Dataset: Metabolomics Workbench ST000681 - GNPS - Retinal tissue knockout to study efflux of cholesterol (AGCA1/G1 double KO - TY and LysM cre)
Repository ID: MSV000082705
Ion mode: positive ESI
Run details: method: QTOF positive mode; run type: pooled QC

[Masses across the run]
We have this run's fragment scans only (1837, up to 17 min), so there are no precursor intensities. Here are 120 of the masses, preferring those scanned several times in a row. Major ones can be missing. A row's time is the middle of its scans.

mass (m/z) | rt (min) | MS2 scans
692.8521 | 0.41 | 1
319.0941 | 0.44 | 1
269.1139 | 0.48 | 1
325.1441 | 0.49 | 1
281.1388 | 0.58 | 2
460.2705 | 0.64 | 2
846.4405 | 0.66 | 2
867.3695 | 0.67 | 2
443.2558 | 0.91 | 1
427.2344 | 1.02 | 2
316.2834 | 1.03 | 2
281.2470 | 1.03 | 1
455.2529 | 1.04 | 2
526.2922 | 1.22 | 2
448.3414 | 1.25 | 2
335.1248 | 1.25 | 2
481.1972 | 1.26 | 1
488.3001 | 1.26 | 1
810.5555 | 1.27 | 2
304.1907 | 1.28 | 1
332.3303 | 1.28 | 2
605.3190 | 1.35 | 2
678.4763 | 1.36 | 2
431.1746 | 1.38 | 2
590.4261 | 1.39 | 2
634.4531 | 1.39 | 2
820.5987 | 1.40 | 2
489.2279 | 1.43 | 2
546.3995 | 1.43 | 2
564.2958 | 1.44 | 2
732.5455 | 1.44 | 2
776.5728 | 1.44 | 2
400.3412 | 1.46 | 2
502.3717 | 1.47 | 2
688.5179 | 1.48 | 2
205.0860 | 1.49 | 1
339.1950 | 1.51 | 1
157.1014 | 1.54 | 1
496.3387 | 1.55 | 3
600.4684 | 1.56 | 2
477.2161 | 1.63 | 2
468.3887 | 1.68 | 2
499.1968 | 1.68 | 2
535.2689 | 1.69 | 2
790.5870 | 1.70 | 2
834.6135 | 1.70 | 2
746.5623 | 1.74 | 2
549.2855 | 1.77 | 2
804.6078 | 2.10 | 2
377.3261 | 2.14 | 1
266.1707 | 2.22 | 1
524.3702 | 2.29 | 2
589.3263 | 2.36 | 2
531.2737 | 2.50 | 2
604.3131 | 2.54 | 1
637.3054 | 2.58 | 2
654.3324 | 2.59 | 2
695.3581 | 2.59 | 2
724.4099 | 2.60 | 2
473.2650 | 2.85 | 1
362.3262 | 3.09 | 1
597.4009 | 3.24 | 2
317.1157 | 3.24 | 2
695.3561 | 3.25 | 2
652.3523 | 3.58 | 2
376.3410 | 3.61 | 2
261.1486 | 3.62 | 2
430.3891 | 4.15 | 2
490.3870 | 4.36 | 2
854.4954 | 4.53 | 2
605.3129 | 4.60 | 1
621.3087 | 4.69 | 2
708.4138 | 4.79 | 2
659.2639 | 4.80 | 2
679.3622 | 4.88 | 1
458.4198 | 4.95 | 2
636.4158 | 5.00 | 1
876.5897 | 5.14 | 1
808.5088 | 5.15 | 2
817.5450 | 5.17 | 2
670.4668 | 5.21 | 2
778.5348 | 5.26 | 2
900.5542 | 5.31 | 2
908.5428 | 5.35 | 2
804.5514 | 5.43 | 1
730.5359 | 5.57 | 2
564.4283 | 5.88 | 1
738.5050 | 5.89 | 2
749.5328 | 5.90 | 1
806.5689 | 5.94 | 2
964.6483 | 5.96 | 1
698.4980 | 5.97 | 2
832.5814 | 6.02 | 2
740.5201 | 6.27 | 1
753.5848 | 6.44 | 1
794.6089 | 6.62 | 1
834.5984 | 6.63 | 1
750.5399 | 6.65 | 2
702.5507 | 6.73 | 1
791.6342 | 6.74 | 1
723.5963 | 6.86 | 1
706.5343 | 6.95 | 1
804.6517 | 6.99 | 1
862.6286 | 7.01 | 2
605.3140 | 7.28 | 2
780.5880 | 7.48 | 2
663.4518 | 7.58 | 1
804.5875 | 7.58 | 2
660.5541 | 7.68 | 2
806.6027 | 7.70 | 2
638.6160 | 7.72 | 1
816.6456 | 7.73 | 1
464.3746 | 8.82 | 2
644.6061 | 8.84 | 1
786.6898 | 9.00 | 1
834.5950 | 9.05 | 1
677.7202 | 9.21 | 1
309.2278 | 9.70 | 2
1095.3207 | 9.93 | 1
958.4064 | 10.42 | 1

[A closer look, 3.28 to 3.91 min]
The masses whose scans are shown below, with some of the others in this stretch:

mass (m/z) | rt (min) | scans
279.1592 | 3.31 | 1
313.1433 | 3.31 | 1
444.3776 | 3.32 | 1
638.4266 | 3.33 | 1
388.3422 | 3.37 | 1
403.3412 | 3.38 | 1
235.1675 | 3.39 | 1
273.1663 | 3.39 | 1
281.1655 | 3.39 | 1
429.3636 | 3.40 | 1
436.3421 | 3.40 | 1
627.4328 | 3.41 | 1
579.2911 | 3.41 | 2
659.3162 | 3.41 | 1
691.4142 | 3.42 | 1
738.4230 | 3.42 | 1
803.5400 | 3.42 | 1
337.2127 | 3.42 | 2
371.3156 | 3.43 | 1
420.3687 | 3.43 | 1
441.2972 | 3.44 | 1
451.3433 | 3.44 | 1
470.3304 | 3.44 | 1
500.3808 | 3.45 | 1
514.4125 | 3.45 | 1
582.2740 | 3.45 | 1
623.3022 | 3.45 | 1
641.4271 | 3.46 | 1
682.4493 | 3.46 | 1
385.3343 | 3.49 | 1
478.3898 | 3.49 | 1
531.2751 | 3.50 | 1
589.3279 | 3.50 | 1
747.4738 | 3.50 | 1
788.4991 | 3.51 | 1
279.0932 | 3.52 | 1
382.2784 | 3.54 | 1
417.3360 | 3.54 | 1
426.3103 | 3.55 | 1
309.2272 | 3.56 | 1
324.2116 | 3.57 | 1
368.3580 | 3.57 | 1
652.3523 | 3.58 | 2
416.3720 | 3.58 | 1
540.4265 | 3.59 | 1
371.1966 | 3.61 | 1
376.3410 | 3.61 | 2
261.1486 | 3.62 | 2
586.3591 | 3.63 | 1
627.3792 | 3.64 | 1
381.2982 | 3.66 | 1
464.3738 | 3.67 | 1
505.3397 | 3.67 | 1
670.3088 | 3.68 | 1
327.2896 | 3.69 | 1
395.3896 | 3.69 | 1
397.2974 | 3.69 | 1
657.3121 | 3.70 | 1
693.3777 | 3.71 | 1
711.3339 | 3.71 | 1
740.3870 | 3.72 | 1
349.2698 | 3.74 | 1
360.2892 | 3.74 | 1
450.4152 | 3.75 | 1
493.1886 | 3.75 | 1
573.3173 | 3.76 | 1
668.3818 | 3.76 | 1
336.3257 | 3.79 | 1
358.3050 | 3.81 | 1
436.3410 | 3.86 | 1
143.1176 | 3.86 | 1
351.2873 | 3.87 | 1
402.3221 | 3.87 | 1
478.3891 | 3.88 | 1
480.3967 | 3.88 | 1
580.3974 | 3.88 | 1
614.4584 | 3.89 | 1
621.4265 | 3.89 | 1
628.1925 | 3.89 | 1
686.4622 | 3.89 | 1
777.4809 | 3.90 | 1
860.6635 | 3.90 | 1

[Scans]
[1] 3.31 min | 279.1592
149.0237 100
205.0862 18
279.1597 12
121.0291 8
Tentatively Dibutyl phthalate, CCCCOC(=O)c1ccccc1C(=O)OCCCC or a related isomer (C16H22O4, [M+H]+). Likely class: Benzene and substituted derivatives.

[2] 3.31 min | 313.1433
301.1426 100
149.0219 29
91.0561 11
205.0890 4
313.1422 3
Likely Benzyl butyl phthalate, CCCCOC(=O)c1ccccc1C(=O)OCc1ccccc1 or a close isomer (C19H20O4, [M+H]+). This scan alone may not settle the call.

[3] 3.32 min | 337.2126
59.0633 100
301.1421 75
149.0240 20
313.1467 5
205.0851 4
Likely metal adduct ion.

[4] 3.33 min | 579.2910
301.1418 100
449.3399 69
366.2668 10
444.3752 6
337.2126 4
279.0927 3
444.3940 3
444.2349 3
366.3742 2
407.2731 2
Tentative composition C32H44NaO8+.

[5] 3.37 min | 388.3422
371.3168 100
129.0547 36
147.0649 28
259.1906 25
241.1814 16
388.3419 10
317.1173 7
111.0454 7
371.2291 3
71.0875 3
Mass differences fit NH3 to 371.3168. Likely Di(2-ethylhexyl) adipate, CCCCC(CC)COC(=O)CCCCC(=O)OCC(CC)CCCC or a close isomer (C22H42O4, [M+NH4]+). Likely class: Fatty Acyls.
Structure candidates for C22H42O4 [M+NH4]+, most likely first: Di(2-ethylhexyl) adipate, CCCCC(CC)COC(=O)CCCCC(=O)OCC(CC)CCCC (42%); Dioctyl adipate, CCCCCCCCOC(=O)CCCCC(=O)OCCCCCCCC (7%); none of these (51%)

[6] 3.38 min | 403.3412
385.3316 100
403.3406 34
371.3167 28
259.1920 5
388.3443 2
Likely formula C23H46O5 ([M+H]+, ion C23H47O5+). Likely class: Fatty Acyls.
Structure candidates for C23H46O5 [M+H]+, most likely first: [3-hydroxy-2,2-bis(hydroxymethyl)propyl] octadecanoate, CCCCCCCCCCCCCCCCCC(=O)OCC(CO)(CO)CO (16%); CC(CCC(C(=O)OCC(CO)(CO)CO)C(C)CC(C)(C)C)CC(C)(C)C (4%); none of these (80%)

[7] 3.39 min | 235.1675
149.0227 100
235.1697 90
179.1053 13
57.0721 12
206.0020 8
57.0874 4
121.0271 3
Mass differences fit C4H8 to 179.1053. Tentative composition C15H23O2+. This scan alone may not settle the call. Much of the strong signal is not assigned to this ion.

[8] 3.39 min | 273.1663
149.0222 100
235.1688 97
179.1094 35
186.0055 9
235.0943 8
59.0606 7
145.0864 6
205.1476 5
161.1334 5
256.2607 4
By mass alone: 59.0606 C2H7N2+. No confident formula. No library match.

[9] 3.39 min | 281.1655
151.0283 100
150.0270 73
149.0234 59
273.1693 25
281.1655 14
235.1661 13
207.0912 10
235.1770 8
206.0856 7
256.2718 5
Tentative composition C16H23O4+. The selected precursor is its M+2 isotope peak.

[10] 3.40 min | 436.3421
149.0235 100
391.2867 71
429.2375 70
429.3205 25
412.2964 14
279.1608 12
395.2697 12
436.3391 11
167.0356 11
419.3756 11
Mass differences fit C2H7N to 391.2867. Tentative composition C26H46NO4+. Likely class: Benzene and substituted derivatives.
Structure candidates for C26H42O4 [M+NH4]+, most likely first: Dinonyl phthalate, CCCCCCCCCOC(=O)c1ccccc1C(=O)OCCCCCCCCC (14%); bis(2-ethylheptyl) benzene-1,2-dicarboxylate, CCCCCC(CC)COC(=O)c1ccccc1C(=O)OCC(CC)CCCCC (6%); Octyl decyl phthalate, CCCCCCCCCCOC(=O)c1ccccc1C(=O)OCCCCCCCC (6%); 2-octadecoxycarbonylbenzoic acid, CCCCCCCCCCCCCCCCCCOC(=O)c1ccccc1C(=O)O (5%); none of these (69%)

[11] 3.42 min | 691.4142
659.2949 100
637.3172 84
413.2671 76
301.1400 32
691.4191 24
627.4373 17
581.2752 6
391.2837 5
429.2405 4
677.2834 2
Tentative composition C40H60NaO8+. This scan alone may not settle the call. Much of the strong signal is not assigned to this ion.

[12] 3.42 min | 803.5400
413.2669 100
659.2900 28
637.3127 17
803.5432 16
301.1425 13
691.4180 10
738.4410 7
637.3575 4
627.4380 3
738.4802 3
Tentative composition C48H76NaO8+. Likely class: Steroids and steroid derivatives.

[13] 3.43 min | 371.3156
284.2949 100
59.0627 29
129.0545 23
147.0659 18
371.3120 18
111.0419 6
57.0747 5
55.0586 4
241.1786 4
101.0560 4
Likely formula C22H42O4 ([M+H]+, ion C22H43O4+).

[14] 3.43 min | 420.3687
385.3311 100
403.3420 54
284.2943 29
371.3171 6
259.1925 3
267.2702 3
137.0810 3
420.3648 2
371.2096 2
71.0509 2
Elutes with scan 6, and together they fit one molecule, C23H46O5, as [M+H]+ there and [M+NH4]+ here. So this ion is probably C23H50NO5+.

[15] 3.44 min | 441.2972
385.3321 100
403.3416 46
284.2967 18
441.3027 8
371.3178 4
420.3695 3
Elutes with scan 6, and the two masses fit one molecule, C23H46O5, as [M+H]+ there and [M+K]+ here. The ion is then C23H46KO5+.

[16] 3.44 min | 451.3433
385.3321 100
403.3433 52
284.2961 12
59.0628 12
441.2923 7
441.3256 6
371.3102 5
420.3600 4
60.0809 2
Mass differences fit CH4S to 403.3433. Ranked ion formulas (unconfirmed): C27H47O5+, score 0.10. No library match.

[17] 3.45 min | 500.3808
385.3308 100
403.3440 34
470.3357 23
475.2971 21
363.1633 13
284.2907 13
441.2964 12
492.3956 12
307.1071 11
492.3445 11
No confident formula. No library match.

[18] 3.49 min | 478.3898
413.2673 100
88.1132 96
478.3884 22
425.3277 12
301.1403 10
Tentative composition C29H52NO4+. This scan alone may not settle the call.

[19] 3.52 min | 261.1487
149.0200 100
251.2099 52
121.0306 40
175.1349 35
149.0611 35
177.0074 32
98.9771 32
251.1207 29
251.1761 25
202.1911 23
Tentative composition C16H21O3+. This scan alone may not settle the call. Much of the strong signal is not assigned to this ion.

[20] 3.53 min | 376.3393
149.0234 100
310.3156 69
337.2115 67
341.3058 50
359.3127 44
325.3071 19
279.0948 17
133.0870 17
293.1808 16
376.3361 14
Mass differences fit NH3 to 359.3127. Tentative composition C21H46NO4+. This scan alone may not settle the call.

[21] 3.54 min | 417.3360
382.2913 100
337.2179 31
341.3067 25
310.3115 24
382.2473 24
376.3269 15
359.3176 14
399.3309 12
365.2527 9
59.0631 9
Tentative composition C27H45O3+. Much of the strong signal is not assigned to this ion.

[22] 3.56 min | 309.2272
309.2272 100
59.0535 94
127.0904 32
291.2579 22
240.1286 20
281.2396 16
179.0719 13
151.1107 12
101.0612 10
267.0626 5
Tentative composition C15H33O6+. The call may need more than this one scan. Much of the strong signal is not assigned to this ion.

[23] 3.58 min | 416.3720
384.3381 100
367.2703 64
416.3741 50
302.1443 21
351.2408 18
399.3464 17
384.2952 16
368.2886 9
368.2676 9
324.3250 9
Mass differences fit NH3 to 399.3464. Tentative composition C24H50NO4+. Much of the strong signal is not assigned to this ion.

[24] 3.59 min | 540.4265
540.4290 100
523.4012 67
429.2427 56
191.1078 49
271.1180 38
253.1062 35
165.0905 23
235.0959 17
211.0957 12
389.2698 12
Mass differences fit NH3 to 523.4012. No confident formula. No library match.

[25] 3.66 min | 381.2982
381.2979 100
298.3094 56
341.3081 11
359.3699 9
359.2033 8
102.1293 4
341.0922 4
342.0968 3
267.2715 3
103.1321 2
Composition C21H42NaO4+; not identified further. This ion alone may not settle the call.

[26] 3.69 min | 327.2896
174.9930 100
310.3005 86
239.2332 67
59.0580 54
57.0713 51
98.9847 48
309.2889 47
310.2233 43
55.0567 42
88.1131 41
By mass alone: 88.1131 C5H14N+. No confident formula. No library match.

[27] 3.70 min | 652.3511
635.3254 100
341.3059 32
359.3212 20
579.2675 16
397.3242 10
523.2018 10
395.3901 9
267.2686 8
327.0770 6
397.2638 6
Mass differences fit NH3 to 635.3254. No confident formula. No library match.

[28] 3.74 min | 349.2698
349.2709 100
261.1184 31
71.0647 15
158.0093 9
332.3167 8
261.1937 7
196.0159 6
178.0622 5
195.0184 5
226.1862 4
Tentative composition C20H38NaO3+. This ion alone may not settle the call.

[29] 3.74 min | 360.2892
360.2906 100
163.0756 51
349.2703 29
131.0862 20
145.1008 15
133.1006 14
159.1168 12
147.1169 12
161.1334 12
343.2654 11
Composition C23H38NO2+; not identified further.

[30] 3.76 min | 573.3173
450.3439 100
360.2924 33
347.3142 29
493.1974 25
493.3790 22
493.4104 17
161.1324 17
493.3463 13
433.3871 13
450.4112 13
By mass alone: 161.1324 C12H17+. No confident formula. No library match.

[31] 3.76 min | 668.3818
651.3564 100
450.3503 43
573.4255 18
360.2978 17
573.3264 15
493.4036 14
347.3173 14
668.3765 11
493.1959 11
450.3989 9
Mass differences fit NH3 to 651.3564. No confident formula. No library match.

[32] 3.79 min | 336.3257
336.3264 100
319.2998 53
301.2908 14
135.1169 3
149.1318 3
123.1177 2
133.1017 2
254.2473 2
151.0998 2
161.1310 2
Tentative composition C22H42NO+.

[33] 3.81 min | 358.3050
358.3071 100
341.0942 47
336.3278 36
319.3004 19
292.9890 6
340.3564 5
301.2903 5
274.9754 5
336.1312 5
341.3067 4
Tentative composition C22H41NNaO+. This ion alone may not settle the call.

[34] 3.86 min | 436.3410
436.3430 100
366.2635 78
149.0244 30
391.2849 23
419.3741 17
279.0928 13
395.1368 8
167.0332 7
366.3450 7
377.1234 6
Mass differences fit C2H7N to 391.2849. Tentative composition C26H46NO4+. Likely class: Benzene and substituted derivatives.

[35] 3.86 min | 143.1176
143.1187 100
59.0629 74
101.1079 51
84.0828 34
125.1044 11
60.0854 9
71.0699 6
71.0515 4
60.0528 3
Mass differences fit C2H2O to 101.1079. Tentative composition C7H15N2O+. This ion alone may not settle the call.

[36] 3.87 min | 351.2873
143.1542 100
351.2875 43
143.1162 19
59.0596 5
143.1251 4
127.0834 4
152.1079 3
Composition C20H40NaO3+; not identified further. This ion alone may not settle the call. Much of the strong signal is not assigned to this ion.

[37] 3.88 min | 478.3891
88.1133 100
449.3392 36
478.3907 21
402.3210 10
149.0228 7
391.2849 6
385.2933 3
Tentative composition C29H52NO4+. This scan alone may not settle the call.

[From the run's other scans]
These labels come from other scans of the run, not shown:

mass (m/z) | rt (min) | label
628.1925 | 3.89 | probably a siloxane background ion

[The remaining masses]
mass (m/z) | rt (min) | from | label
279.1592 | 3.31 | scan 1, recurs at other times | tentatively Dibutyl phthalate or an isomer, C16H22O4 [M+H]+, usually a lab contaminant (perhaps background, or a peak's tail)
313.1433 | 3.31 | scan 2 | likely Benzyl butyl phthalate or an isomer, C19H20O4 [M+H]+, usually a lab contaminant
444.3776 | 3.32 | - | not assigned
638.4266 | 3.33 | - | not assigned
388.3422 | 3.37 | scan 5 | likely Di(2-ethylhexyl) adipate or an isomer, C22H42O4 [M+NH4]+, usually a lab contaminant
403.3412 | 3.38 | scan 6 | probably C23H46O5 [M+H]+
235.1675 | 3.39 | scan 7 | tentatively C15H23O2+ (the spectrum may be mixed)
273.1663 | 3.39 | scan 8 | not assigned
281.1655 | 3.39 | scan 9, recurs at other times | perhaps an isotope peak of C16H23O4+ (perhaps background, or a peak's tail)
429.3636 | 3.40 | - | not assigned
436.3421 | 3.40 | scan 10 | tentatively C26H46NO4+
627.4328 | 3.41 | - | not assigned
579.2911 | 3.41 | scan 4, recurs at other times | tentatively C32H44NaO8+ (perhaps background, or a peak's tail)
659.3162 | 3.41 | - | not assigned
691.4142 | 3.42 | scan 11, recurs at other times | tentatively C40H60NaO8+ (the spectrum may be mixed) (perhaps background, or a peak's tail)
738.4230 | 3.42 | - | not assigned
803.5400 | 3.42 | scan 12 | tentatively C48H76NaO8+
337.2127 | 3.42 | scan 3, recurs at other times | probably a metal adduct ion (perhaps background, or a peak's tail)
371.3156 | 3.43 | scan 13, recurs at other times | probably C22H42O4 [M+H]+ (perhaps background, or a peak's tail)
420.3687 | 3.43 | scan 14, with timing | probably [M+NH4]+ of the molecule that gives 403.3412 (C23H46O5)
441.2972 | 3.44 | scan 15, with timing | probably [M+K]+ of the molecule that gives 403.3412 (C23H46O5)
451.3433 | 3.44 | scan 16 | not assigned
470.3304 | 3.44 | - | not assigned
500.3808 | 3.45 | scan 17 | not assigned
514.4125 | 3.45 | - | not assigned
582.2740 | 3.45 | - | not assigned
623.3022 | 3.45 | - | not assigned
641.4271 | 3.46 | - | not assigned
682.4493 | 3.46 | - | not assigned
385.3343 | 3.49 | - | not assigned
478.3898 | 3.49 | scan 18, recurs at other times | tentatively C29H52NO4+ (perhaps background, or a peak's tail)
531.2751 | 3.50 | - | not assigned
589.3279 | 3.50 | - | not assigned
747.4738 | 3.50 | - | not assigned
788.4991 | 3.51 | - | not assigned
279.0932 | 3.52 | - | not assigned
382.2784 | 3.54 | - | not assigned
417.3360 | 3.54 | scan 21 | tentatively C27H45O3+ (the spectrum may be mixed)
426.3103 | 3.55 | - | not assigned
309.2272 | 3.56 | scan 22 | tentatively C15H33O6+ (the spectrum may be mixed)
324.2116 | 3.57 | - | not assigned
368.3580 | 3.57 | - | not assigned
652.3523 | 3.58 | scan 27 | not assigned
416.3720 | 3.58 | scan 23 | tentatively C24H50NO4+ (the spectrum may be mixed)
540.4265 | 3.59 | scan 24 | not assigned
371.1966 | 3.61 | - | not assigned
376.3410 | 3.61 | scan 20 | tentatively C21H46NO4+
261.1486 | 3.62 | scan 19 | tentatively C16H21O3+ (the spectrum may be mixed)
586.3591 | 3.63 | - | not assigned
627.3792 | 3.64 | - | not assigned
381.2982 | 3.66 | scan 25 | probably C21H42NaO4+
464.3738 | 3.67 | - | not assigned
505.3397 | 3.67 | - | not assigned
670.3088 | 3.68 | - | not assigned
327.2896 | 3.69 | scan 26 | not assigned
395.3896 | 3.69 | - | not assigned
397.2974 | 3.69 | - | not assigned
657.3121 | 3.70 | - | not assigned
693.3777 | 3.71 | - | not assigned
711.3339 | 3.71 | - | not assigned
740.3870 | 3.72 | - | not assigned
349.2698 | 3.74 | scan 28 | tentatively C20H38NaO3+
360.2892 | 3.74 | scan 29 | C23H38NO2+
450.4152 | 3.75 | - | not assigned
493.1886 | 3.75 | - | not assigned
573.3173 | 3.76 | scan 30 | not assigned
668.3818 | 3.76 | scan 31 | not assigned
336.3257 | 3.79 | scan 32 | tentatively C22H42NO+
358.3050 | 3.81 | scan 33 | tentatively C22H41NNaO+
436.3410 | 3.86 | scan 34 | tentatively C26H46NO4+
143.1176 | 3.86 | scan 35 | tentatively C7H15N2O+
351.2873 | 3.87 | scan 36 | probably C20H40NaO3+ (the spectrum may be mixed)
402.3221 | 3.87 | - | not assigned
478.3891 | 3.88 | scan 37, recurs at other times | tentatively C29H52NO4+ (perhaps background, or a peak's tail)
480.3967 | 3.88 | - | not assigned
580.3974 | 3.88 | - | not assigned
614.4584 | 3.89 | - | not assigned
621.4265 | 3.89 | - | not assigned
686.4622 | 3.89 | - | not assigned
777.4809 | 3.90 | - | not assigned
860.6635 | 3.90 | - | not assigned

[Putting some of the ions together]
- At 3.38 min, 3 masses probably come from one molecule, C23H46O5: 403.3412 [M+H]+, 420.3687 [M+NH4]+ and 441.2972 [M+K]+.